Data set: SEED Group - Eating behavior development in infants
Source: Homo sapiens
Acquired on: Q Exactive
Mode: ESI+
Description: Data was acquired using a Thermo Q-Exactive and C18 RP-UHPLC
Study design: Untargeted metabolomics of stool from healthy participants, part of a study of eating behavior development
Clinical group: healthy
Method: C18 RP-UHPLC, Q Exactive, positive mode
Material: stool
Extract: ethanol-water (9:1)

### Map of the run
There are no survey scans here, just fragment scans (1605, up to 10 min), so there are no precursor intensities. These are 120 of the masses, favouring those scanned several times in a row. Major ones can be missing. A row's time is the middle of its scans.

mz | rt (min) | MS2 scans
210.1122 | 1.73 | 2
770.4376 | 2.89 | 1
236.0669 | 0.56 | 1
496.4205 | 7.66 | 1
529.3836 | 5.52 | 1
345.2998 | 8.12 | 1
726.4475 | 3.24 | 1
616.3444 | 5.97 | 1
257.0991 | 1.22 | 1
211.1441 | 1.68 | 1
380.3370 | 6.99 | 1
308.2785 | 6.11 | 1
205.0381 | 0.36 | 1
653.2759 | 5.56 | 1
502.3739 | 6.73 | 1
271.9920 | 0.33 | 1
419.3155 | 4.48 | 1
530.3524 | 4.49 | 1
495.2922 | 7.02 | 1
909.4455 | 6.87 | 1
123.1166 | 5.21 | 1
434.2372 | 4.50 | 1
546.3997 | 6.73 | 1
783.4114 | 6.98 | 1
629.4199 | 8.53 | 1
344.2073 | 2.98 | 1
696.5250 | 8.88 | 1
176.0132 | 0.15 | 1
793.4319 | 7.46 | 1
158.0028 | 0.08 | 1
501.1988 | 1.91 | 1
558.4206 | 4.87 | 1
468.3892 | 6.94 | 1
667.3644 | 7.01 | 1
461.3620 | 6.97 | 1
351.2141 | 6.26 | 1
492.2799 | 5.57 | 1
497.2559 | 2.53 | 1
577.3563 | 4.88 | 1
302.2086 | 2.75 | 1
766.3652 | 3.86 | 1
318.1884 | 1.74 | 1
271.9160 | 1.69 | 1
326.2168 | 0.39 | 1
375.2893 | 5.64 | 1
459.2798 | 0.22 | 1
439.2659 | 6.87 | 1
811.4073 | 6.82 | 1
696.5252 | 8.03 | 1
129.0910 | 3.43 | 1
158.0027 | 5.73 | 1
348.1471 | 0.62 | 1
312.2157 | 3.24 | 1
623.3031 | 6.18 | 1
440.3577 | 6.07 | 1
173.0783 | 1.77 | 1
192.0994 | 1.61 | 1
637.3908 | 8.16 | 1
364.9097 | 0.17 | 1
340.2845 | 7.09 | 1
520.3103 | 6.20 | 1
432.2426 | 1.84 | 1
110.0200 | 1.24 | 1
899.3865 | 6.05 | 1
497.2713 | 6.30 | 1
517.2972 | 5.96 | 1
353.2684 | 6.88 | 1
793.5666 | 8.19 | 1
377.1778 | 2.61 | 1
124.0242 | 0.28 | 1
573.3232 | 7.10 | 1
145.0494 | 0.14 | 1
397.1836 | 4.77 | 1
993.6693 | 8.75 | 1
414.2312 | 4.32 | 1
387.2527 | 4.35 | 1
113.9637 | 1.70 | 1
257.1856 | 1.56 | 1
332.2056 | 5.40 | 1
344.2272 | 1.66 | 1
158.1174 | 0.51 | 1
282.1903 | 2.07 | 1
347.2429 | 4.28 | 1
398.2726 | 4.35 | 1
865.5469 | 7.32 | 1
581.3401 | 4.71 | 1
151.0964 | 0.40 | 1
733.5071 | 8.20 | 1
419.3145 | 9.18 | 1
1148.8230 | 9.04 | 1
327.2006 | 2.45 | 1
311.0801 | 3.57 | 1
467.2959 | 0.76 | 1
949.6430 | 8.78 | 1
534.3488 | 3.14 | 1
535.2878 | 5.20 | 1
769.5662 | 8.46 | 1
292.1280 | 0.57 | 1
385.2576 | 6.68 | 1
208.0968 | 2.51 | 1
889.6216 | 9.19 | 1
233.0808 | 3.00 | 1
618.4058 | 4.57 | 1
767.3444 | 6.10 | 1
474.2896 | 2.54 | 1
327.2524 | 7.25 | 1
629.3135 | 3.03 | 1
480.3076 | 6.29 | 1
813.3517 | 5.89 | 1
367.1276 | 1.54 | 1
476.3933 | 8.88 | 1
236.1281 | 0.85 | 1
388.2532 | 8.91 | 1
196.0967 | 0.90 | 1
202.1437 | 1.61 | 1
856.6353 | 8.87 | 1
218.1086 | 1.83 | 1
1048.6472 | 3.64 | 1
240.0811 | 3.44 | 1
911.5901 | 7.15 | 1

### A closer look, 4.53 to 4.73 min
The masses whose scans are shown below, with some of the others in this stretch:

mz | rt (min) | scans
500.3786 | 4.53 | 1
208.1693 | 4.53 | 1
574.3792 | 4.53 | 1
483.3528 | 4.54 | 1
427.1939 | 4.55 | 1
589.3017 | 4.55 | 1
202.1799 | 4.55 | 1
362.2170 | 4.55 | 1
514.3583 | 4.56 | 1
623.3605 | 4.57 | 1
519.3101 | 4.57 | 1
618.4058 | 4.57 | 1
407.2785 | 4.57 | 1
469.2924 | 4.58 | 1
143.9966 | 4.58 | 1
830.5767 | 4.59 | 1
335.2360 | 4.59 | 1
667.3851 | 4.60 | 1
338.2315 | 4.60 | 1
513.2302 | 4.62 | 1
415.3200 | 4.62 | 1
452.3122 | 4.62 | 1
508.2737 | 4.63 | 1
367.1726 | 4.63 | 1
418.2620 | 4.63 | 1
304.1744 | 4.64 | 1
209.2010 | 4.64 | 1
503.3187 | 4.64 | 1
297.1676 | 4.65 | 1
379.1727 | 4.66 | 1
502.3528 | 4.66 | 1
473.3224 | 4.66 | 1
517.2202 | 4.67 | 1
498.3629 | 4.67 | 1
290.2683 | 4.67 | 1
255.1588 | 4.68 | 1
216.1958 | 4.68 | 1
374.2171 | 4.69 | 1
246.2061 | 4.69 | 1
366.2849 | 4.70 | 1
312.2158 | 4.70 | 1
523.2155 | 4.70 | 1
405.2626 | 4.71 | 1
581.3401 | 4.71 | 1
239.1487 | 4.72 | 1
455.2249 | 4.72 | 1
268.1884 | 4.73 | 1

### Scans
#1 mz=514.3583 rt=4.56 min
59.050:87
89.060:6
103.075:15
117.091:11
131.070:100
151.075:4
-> C24H52NO10+; most likely C24H48O10 as [M+NH4]+. No structure assigned. (p = 0.95).
Candidates for C24H48O10 [M+NH4]+, with the chance of each:
0.16 CC(O)COC(C)COC(C)COC(C)COC(C)COC(C)COC(C)COC(C)C(=O)O (in silico)
0.08 CC(O)COC(C)COC(C)COC(C)C(=O)OC(C)COC(C)COC(C)COC(C)CO
0.04 CC(O)COC(C)COC(C)COC(C)COC(C)COC(C)COC(C)COCCC(=O)O
0.72 other
Peak assignments:
59.050 C3H7O+
89.060 C4H9O2+
103.075 C5H11O2+
117.091 C6H13O2+
131.070 C6H11O3+
151.075 C9H11O2+

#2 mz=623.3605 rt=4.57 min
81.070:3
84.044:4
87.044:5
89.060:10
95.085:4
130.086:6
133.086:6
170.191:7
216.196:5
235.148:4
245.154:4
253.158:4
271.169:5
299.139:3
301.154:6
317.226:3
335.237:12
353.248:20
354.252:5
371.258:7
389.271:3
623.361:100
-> Low-mass fragments fit 170.191 C11H24N+, 130.086 C6H12NO2+, 95.085 C7H11+, 89.060 C4H9O2+, 87.044 C4H7O2+, 84.044 C4H6NO+, 81.070 C6H9+. Possible markers: 89.060 (polyethylene glycol unit), 84.044 (glutamate or glutamine fragment). No confident formula. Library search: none.

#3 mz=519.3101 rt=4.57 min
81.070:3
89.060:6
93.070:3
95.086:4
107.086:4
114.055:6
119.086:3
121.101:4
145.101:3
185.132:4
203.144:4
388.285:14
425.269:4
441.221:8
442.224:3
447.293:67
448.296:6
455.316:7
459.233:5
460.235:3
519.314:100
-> Low-mass fragments fit 121.101 C9H13+, 114.055 C5H8NO2+, 107.086 C8H11+, 95.086 C7H11+, 89.060 C4H9O2+. No confident formula. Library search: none.

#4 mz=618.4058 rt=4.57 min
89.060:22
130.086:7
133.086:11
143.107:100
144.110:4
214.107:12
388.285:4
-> Tentatively CCCCCC(=O)OCCOCCOCCOCCOCCOCCOCCOCCOCCOCCOCCO (C28H56O13, [M+NH4]+). (p = 0.69).
Candidates for C28H56O13 [M+NH4]+, with the chance of each:
0.69 CCCCCC(=O)OCCOCCOCCOCCOCCOCCOCCOCCOCCOCCOCCO
0.03 CCC(C)(C)C(=O)OCCOCCOCCOCCOCCOCCOCCOCCOCCOCCOCCO
0.28 other
Peak assignments:
89.060 C4H9O2+
143.107 C8H15O2+
214.107 C10H16NO4+

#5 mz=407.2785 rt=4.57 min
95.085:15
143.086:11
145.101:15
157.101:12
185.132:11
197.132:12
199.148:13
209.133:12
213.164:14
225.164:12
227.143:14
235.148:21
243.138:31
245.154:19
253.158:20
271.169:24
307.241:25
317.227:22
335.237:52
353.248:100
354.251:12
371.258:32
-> C24H38O5, seen as [M+H]+. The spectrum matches 3-alpha-7-beta-12-keto, CC(CCC(=O)O)C1CCC2C3C(O)CC4CC(O)CCC4(C)C3CC(=O)C12C (MSI level 2). Stereochemistry is not determined.
Peak assignments:
95.085 C7H11+
143.086 C11H11+
145.101 C11H13+
157.101 C12H13+
185.132 C14H17+
197.132 C15H17+
199.148 C15H19+
209.133 C16H17+
213.164 C16H21+
245.154 C16H21O2+
307.241 C23H31+
317.227 C24H29+
335.237 C24H31O+
353.248 C24H33O2+
371.258 C24H35O3+

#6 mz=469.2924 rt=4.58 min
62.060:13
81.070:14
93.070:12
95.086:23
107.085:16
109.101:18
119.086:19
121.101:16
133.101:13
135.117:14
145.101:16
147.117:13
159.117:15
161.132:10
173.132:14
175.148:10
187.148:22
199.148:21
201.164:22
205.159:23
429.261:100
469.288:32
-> Low-mass fragments fit 173.132 C13H17+, 161.132 C12H17+, 159.117 C12H15+, 147.117 C11H15+, 145.101 C11H13+, 135.117 C10H15+, 121.101 C9H13+, 119.086 C9H11+, 109.101 C8H13+, 107.085 C8H11+, 95.086 C7H11+, 93.070 C7H9+, 81.070 C6H9+, 62.060 C2H8NO+. No confident formula. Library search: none.

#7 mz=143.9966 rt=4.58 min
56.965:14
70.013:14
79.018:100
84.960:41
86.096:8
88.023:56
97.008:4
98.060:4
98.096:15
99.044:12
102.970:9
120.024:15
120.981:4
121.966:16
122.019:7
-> Low-mass fragments fit 79.018 C5H3O+. No confident formula. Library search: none.

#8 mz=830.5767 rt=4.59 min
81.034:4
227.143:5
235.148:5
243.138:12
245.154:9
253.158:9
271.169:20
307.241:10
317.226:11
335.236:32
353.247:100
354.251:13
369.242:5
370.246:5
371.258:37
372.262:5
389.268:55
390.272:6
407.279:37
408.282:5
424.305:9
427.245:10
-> Elutes with scan 5, and the two masses fit one molecule, C24H38O5, as [M+H]+ there and [2M+NH4]+ here. Without that clue: [2M+NH4]+ of C24H38O5; a weak lead is CC(CCC(=O)O)C1CCC2C3C(O)C(=O)C4CC(O)CCC4(C)C3CCC12C or something close to it. This ion alone may not settle the call. (p = 0.50).
Peak assignments:
81.034 C5H5O+
227.143 C16H19O+
235.148 C18H19+
243.138 C16H19O2+
245.154 C16H21O2+
253.158 C18H21O+
271.169 C18H23O2+
307.241 C23H31+
317.226 C24H29+
335.236 C24H31O+
353.247 C24H33O2+
369.242 C24H33O3+
371.258 C24H35O3+
389.268 C24H37O4+
407.279 C24H39O5+
424.305 C24H42NO5+

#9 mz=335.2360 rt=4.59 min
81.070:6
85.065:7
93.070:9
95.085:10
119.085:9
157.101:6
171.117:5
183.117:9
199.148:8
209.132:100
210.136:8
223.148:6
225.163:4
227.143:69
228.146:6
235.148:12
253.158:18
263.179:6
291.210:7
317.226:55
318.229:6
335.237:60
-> Tentative composition C24H31O+. (p = 0.85).
Peak assignments:
81.070 C6H9+
85.065 C5H9O+
93.070 C7H9+
95.085 C7H11+
119.085 C9H11+
157.101 C12H13+
171.117 C13H15+
183.117 C14H15+
199.148 C15H19+
209.132 C16H17+
223.148 C17H19+
225.163 C17H21+
227.143 C16H19O+
235.148 C18H19+
253.158 C18H21O+
263.179 C20H23+
291.210 C22H27+
317.226 C24H29+
335.237 C24H31O+ precursor

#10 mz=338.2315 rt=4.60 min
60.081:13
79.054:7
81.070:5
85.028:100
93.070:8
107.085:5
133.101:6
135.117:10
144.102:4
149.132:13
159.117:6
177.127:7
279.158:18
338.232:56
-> CAR 12:3, C19H31NO4, [M+H]+; acylcarnitine by its class-specific fragments. The chain is known only by its carbons and double bonds.
Peak assignments:
60.081 C3H10N+
79.054 C6H7+
81.070 C6H9+
85.028 C4H5O2+
93.070 C7H9+
107.085 C8H11+
135.117 C10H15+
144.102 C7H14NO2+
149.132 C11H17+
159.117 C12H15+
177.127 C12H17O+
279.158 C16H23O4+
338.232 C19H32NO4+ precursor

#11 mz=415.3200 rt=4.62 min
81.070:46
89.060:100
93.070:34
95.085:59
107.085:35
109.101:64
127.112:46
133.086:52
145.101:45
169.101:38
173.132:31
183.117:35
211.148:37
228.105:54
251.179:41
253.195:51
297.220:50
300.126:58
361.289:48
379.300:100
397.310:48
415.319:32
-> Composition C27H43O3+; not identified further. (p = 0.99).
Peak assignments:
81.070 C6H9+
93.070 C7H9+
95.085 C7H11+
107.085 C8H11+
109.101 C8H13+
127.112 C8H15O+
145.101 C11H13+
169.101 C13H13+
173.132 C13H17+
183.117 C14H15+
211.148 C16H19+
253.195 C19H25+
297.220 C21H29O+
361.289 C27H37+
379.300 C27H39O+
397.310 C27H41O2+
415.319 C27H43O3+ precursor

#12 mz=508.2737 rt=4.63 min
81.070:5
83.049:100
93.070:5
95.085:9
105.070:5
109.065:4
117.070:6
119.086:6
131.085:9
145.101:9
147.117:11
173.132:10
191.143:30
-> C23H42NO11+; most likely C23H38O11 as [M+NH4]+. No structure assigned. (p = 0.90).
Peak assignments:
81.070 C6H9+
83.049 C5H7O+
93.070 C7H9+
95.085 C7H11+
105.070 C8H9+
109.065 C7H9O+
117.070 C9H9+
119.086 C9H11+
131.085 C10H11+
145.101 C11H13+
147.117 C11H15+
173.132 C13H17+
191.143 C13H19O+

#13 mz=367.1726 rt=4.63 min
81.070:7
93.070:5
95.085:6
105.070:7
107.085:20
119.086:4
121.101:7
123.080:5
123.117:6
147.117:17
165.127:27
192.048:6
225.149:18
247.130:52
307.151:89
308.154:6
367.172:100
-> C17H28NaO7+; most likely C17H28O7 as [M+Na]+. No structure assigned. (p = 0.96).
Peak assignments:
81.070 C6H9+
93.070 C7H9+
95.085 C7H11+
105.070 C8H9+
107.085 C8H11+
119.086 C9H11+
121.101 C9H13+
123.080 C8H11O+
123.117 C9H15+
147.117 C11H15+
165.127 C11H17O+
225.149 C13H21O3+
247.130 C13H20NaO3+
307.151 C15H24NaO5+
367.172 C17H28NaO7+ precursor

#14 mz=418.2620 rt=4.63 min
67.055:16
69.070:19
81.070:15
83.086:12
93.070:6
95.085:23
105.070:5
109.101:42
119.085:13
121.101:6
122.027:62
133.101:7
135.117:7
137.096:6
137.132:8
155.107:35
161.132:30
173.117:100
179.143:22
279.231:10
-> C21H40NO5S+; most likely C21H39NO5S as [M+H]+. No structure assigned. (p = 0.93). Likely class: Fatty Acyls.
Peak assignments:
67.055 C5H7+
69.070 C5H9+
81.070 C6H9+
83.086 C6H11+
93.070 C7H9+
95.085 C7H11+
105.070 C8H9+
109.101 C8H13+
119.085 C9H11+
121.101 C9H13+
122.027 C3H8NO2S+
135.117 C10H15+
137.096 C9H13O+
137.132 C10H17+
155.107 C9H15O2+
161.132 C12H17+
173.117 C9H17O3+
179.143 C12H19O+
279.231 C18H31O2+

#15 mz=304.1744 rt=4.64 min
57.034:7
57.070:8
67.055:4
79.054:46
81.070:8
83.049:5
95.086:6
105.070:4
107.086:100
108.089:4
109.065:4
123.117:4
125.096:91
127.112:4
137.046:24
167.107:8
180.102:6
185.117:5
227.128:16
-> C14H26NO6+; most likely C14H22O6 as [M+NH4]+. No structure assigned. (p = 0.92).
Peak assignments:
57.034 C3H5O+
57.070 C4H9+
67.055 C5H7+
79.054 C6H7+
81.070 C6H9+
83.049 C5H7O+
95.086 C7H11+
105.070 C8H9+
107.086 C8H11+
109.065 C7H9O+
123.117 C9H15+
125.096 C8H13O+
127.112 C8H15O+
167.107 C10H15O2+
185.117 C10H17O3+
227.128 C12H19O4+

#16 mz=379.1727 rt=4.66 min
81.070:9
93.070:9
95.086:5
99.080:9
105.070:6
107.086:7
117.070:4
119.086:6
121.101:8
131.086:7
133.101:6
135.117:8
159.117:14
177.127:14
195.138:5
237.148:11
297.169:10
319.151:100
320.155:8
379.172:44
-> C18H28NaO7+; most likely C18H28O7 as [M+Na]+. No structure assigned. (p = 0.96).
Peak assignments:
81.070 C6H9+
93.070 C7H9+
95.086 C7H11+
99.080 C6H11O+
105.070 C8H9+
107.086 C8H11+
117.070 C9H9+
119.086 C9H11+
121.101 C9H13+
131.086 C10H11+
135.117 C10H15+
159.117 C12H15+
177.127 C12H17O+
195.138 C12H19O2+
237.148 C14H21O3+
297.169 C16H25O5+
319.151 C16H24NaO5+
379.172 C18H28NaO7+ precursor

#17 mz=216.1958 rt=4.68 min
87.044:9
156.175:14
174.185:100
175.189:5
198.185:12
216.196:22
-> C12H26NO2+; most likely C12H25NO2 as [M+H]+. No structure assigned. (p = 1.00). Likely class: Carboxylic acids and derivatives.
Candidates for C12H25NO2 [M+H]+, with the chance of each:
0.20 CCCCCCCCN(CCO)C(C)=O (in silico)
0.80 other
Peak assignments:
87.044 C4H7O2+
156.175 C10H22N+
174.185 C10H24NO+
198.185 C12H24NO+
216.196 C12H26NO2+ precursor

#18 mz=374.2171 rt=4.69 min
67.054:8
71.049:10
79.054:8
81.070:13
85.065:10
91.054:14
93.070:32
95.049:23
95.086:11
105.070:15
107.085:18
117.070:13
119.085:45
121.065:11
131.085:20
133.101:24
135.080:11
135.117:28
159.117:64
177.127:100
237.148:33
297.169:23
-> Elutes with scan 16, and together they fit one molecule, C18H28O7, as [M+Na]+ there and [M+NH4]+ here. So this ion is probably C18H32NO7+.
Peak assignments:
67.054 C5H7+
71.049 C4H7O+
79.054 C6H7+
81.070 C6H9+
85.065 C5H9O+
91.054 C7H7+
93.070 C7H9+
95.049 C6H7O+
95.086 C7H11+
105.070 C8H9+
107.085 C8H11+
117.070 C9H9+
119.085 C9H11+
121.065 C8H9O+
131.085 C10H11+
135.080 C9H11O+
135.117 C10H15+
159.117 C12H15+
177.127 C12H17O+
237.148 C14H21O3+
297.169 C16H25O5+

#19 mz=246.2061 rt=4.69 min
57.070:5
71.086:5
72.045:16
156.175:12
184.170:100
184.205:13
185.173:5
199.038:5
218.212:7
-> C13H28NO3+; most likely C13H27NO3 as [M+H]+. No structure assigned. (p = 0.98).
Candidates for C13H27NO3 [M+H]+, with the chance of each:
0.14 CCCCCCCCN(C=O)CCOCCO (in silico)
0.08 N-[2-(2-hydroxyethoxy)ethyl]nonanamide, CCCCCCCCC(=O)NCCOCCO
0.78 other
Peak assignments:
57.070 C4H9+
71.086 C5H11+
72.045 C3H6NO+
156.175 C10H22N+
184.170 C11H22NO+
184.205 C12H26N+
218.212 C12H28NO2+

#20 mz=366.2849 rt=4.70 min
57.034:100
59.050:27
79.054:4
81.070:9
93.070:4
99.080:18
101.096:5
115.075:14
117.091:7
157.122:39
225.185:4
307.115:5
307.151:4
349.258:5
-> C18H40NO6+; most likely C18H36O6 as [M+NH4]+. No structure assigned. (p = 0.91).
Candidates for C18H36O6 [M+NH4]+, with the chance of each:
0.08 1,5,9,13,17,21-hexaoxacyclotetracosane, C1COCCCOCCCOCCCOCCCOCCCOC1
0.06 CC1COC(C)COC(C)COC(C)COC(C)COC(C)CO1
0.04 C=CCOCC(C)OCC(C)OCC(C)OCC(C)OCC(C)O
0.82 other
Peak assignments:
57.034 C3H5O+
59.050 C3H7O+
79.054 C6H7+
81.070 C6H9+
93.070 C7H9+
99.080 C6H11O+
101.096 C6H13O+
115.075 C6H11O2+
117.091 C6H13O2+
157.122 C9H17O2+
349.258 C18H37O6+

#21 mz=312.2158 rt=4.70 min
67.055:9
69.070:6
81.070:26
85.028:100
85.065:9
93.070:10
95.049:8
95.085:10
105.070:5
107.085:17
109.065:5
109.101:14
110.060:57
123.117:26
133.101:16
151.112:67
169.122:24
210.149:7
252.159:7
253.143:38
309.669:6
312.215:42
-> [M+H]+ of CAR 10:2, C17H29NO4 (rule-based lipid annotation). The chain is known only by its carbons and double bonds.
Peak assignments:
67.055 C5H7+
69.070 C5H9+
81.070 C6H9+
85.028 C4H5O2+
85.065 C5H9O+
93.070 C7H9+
95.049 C6H7O+
95.085 C7H11+
105.070 C8H9+
107.085 C8H11+
109.065 C7H9O+
109.101 C8H13+
110.060 C6H8NO+
123.117 C9H15+
151.112 C10H15O+
169.122 C10H17O2+
210.149 C12H20NO2+
252.159 C14H22NO3+
253.143 C14H21O4+
312.215 C17H30NO4+ precursor

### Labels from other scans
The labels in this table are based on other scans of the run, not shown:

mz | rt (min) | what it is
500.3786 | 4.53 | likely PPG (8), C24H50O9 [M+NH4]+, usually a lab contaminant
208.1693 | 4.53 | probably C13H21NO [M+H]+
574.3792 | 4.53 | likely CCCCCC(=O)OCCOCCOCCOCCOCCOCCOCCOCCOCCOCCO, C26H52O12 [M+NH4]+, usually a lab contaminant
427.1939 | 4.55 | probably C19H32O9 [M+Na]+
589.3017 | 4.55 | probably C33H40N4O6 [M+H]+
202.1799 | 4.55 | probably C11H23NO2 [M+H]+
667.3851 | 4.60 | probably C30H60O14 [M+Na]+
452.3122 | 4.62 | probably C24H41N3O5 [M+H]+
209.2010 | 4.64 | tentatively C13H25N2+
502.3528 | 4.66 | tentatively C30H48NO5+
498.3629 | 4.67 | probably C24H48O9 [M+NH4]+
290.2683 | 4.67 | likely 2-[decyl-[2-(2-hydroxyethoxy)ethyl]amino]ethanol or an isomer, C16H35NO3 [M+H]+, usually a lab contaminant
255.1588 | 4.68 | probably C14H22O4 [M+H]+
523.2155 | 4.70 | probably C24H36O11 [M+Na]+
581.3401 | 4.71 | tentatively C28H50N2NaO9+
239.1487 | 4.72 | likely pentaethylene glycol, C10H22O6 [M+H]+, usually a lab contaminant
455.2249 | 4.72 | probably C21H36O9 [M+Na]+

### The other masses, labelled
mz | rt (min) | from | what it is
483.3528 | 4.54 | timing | probably [M+H]+ of the molecule that gives 500.3786 (likely PPG (8)), usually a lab contaminant
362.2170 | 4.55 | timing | probably [M+NH4]+ of the molecule that gives 367.1726 (C17H28O7)
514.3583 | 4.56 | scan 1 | probably C24H48O10 [M+NH4]+
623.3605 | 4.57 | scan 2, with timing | probably [M+Na]+ of the molecule that gives 618.4058 (tentatively CCCCCC(=O)OCCOCCOCCOCCOCCOCCOCCOCCOCCOCCOCCO), usually a lab contaminant
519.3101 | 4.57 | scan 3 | unlabelled
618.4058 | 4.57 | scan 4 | tentatively CCCCCC(=O)OCCOCCOCCOCCOCCOCCOCCOCCOCCOCCOCCO, C28H56O13 [M+NH4]+, usually a lab contaminant
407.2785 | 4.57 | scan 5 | putatively 3-alpha-7-beta-12-keto, C24H38O5 [M+H]+
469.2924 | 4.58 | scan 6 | unlabelled
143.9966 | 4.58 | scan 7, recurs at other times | unlabelled (perhaps background, or a peak's tail)
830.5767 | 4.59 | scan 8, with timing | tentatively CC(CCC(=O)O)C1CCC2C3C(O)C(=O)C4CC(O)CCC4(C)C3CCC12C or an isomer, C24H38O5 [2M+NH4]+, though it may just be [2M+NH4]+ of the molecule that gives 407.2785 (putatively 3-alpha-7-beta-12-keto)
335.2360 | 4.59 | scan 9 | tentatively C24H31O+
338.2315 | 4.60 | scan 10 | CAR 12:3, C19H31NO4 [M+H]+
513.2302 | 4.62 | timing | probably [M+Na]+ of the molecule that gives 508.2737 (C23H38O11)
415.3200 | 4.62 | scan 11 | C27H43O3+
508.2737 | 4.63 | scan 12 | probably C23H38O11 [M+NH4]+
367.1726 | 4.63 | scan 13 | probably C17H28O7 [M+Na]+
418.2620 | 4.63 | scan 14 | probably C21H39NO5S [M+H]+
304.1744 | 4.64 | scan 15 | probably C14H22O6 [M+NH4]+
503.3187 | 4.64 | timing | probably [M+Na]+ of the molecule that gives 498.3629 (C24H48O9)
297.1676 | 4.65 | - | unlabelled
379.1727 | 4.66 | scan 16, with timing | probably [M+Na]+ of the molecule that gives 374.2171 (C18H28O7)
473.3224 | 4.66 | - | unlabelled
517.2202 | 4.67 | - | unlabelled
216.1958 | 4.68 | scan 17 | probably C12H25NO2 [M+H]+
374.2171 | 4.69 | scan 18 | probably C18H28O7 [M+NH4]+
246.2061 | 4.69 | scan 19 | probably C13H27NO3 [M+H]+
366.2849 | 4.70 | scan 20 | probably C18H36O6 [M+NH4]+
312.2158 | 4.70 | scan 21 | CAR 10:2, C17H29NO4 [M+H]+
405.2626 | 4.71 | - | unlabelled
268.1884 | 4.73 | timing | probably [M+Na]+ of the molecule that gives 246.2061 (C13H27NO3)

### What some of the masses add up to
- At 4.53 min, 2 masses probably come from one molecule, likely PPG (8) (C24H50O9), usually a lab contaminant: 500.3786 [M+NH4]+ and 483.3528 [M+H]+.
- At 4.57 min, 2 masses probably come from one molecule, tentatively CCCCCC(=O)OCCOCCOCCOCCOCCOCCOCCOCCOCCOCCOCCO (C28H56O13), usually a lab contaminant: 618.4058 [M+NH4]+ and 623.3605 [M+Na]+.
- At 4.63 min, 2 masses probably come from one molecule, C23H38O11: 508.2737 [M+NH4]+ and 513.2302 [M+Na]+.
- At 4.63 min, 2 masses probably come from one molecule, C17H28O7: 367.1726 [M+Na]+ and 362.2170 [M+NH4]+.
- At 4.67 min, 2 masses probably come from one molecule, C24H48O9: 498.3629 [M+NH4]+ and 503.3187 [M+Na]+.
- At 4.69 min, 2 masses probably come from one molecule, C18H28O7: 374.2171 [M+NH4]+ and 379.1727 [M+Na]+.
- At 4.69 min, 2 masses probably come from one molecule, C13H27NO3: 246.2061 [M+H]+ and 268.1884 [M+Na]+.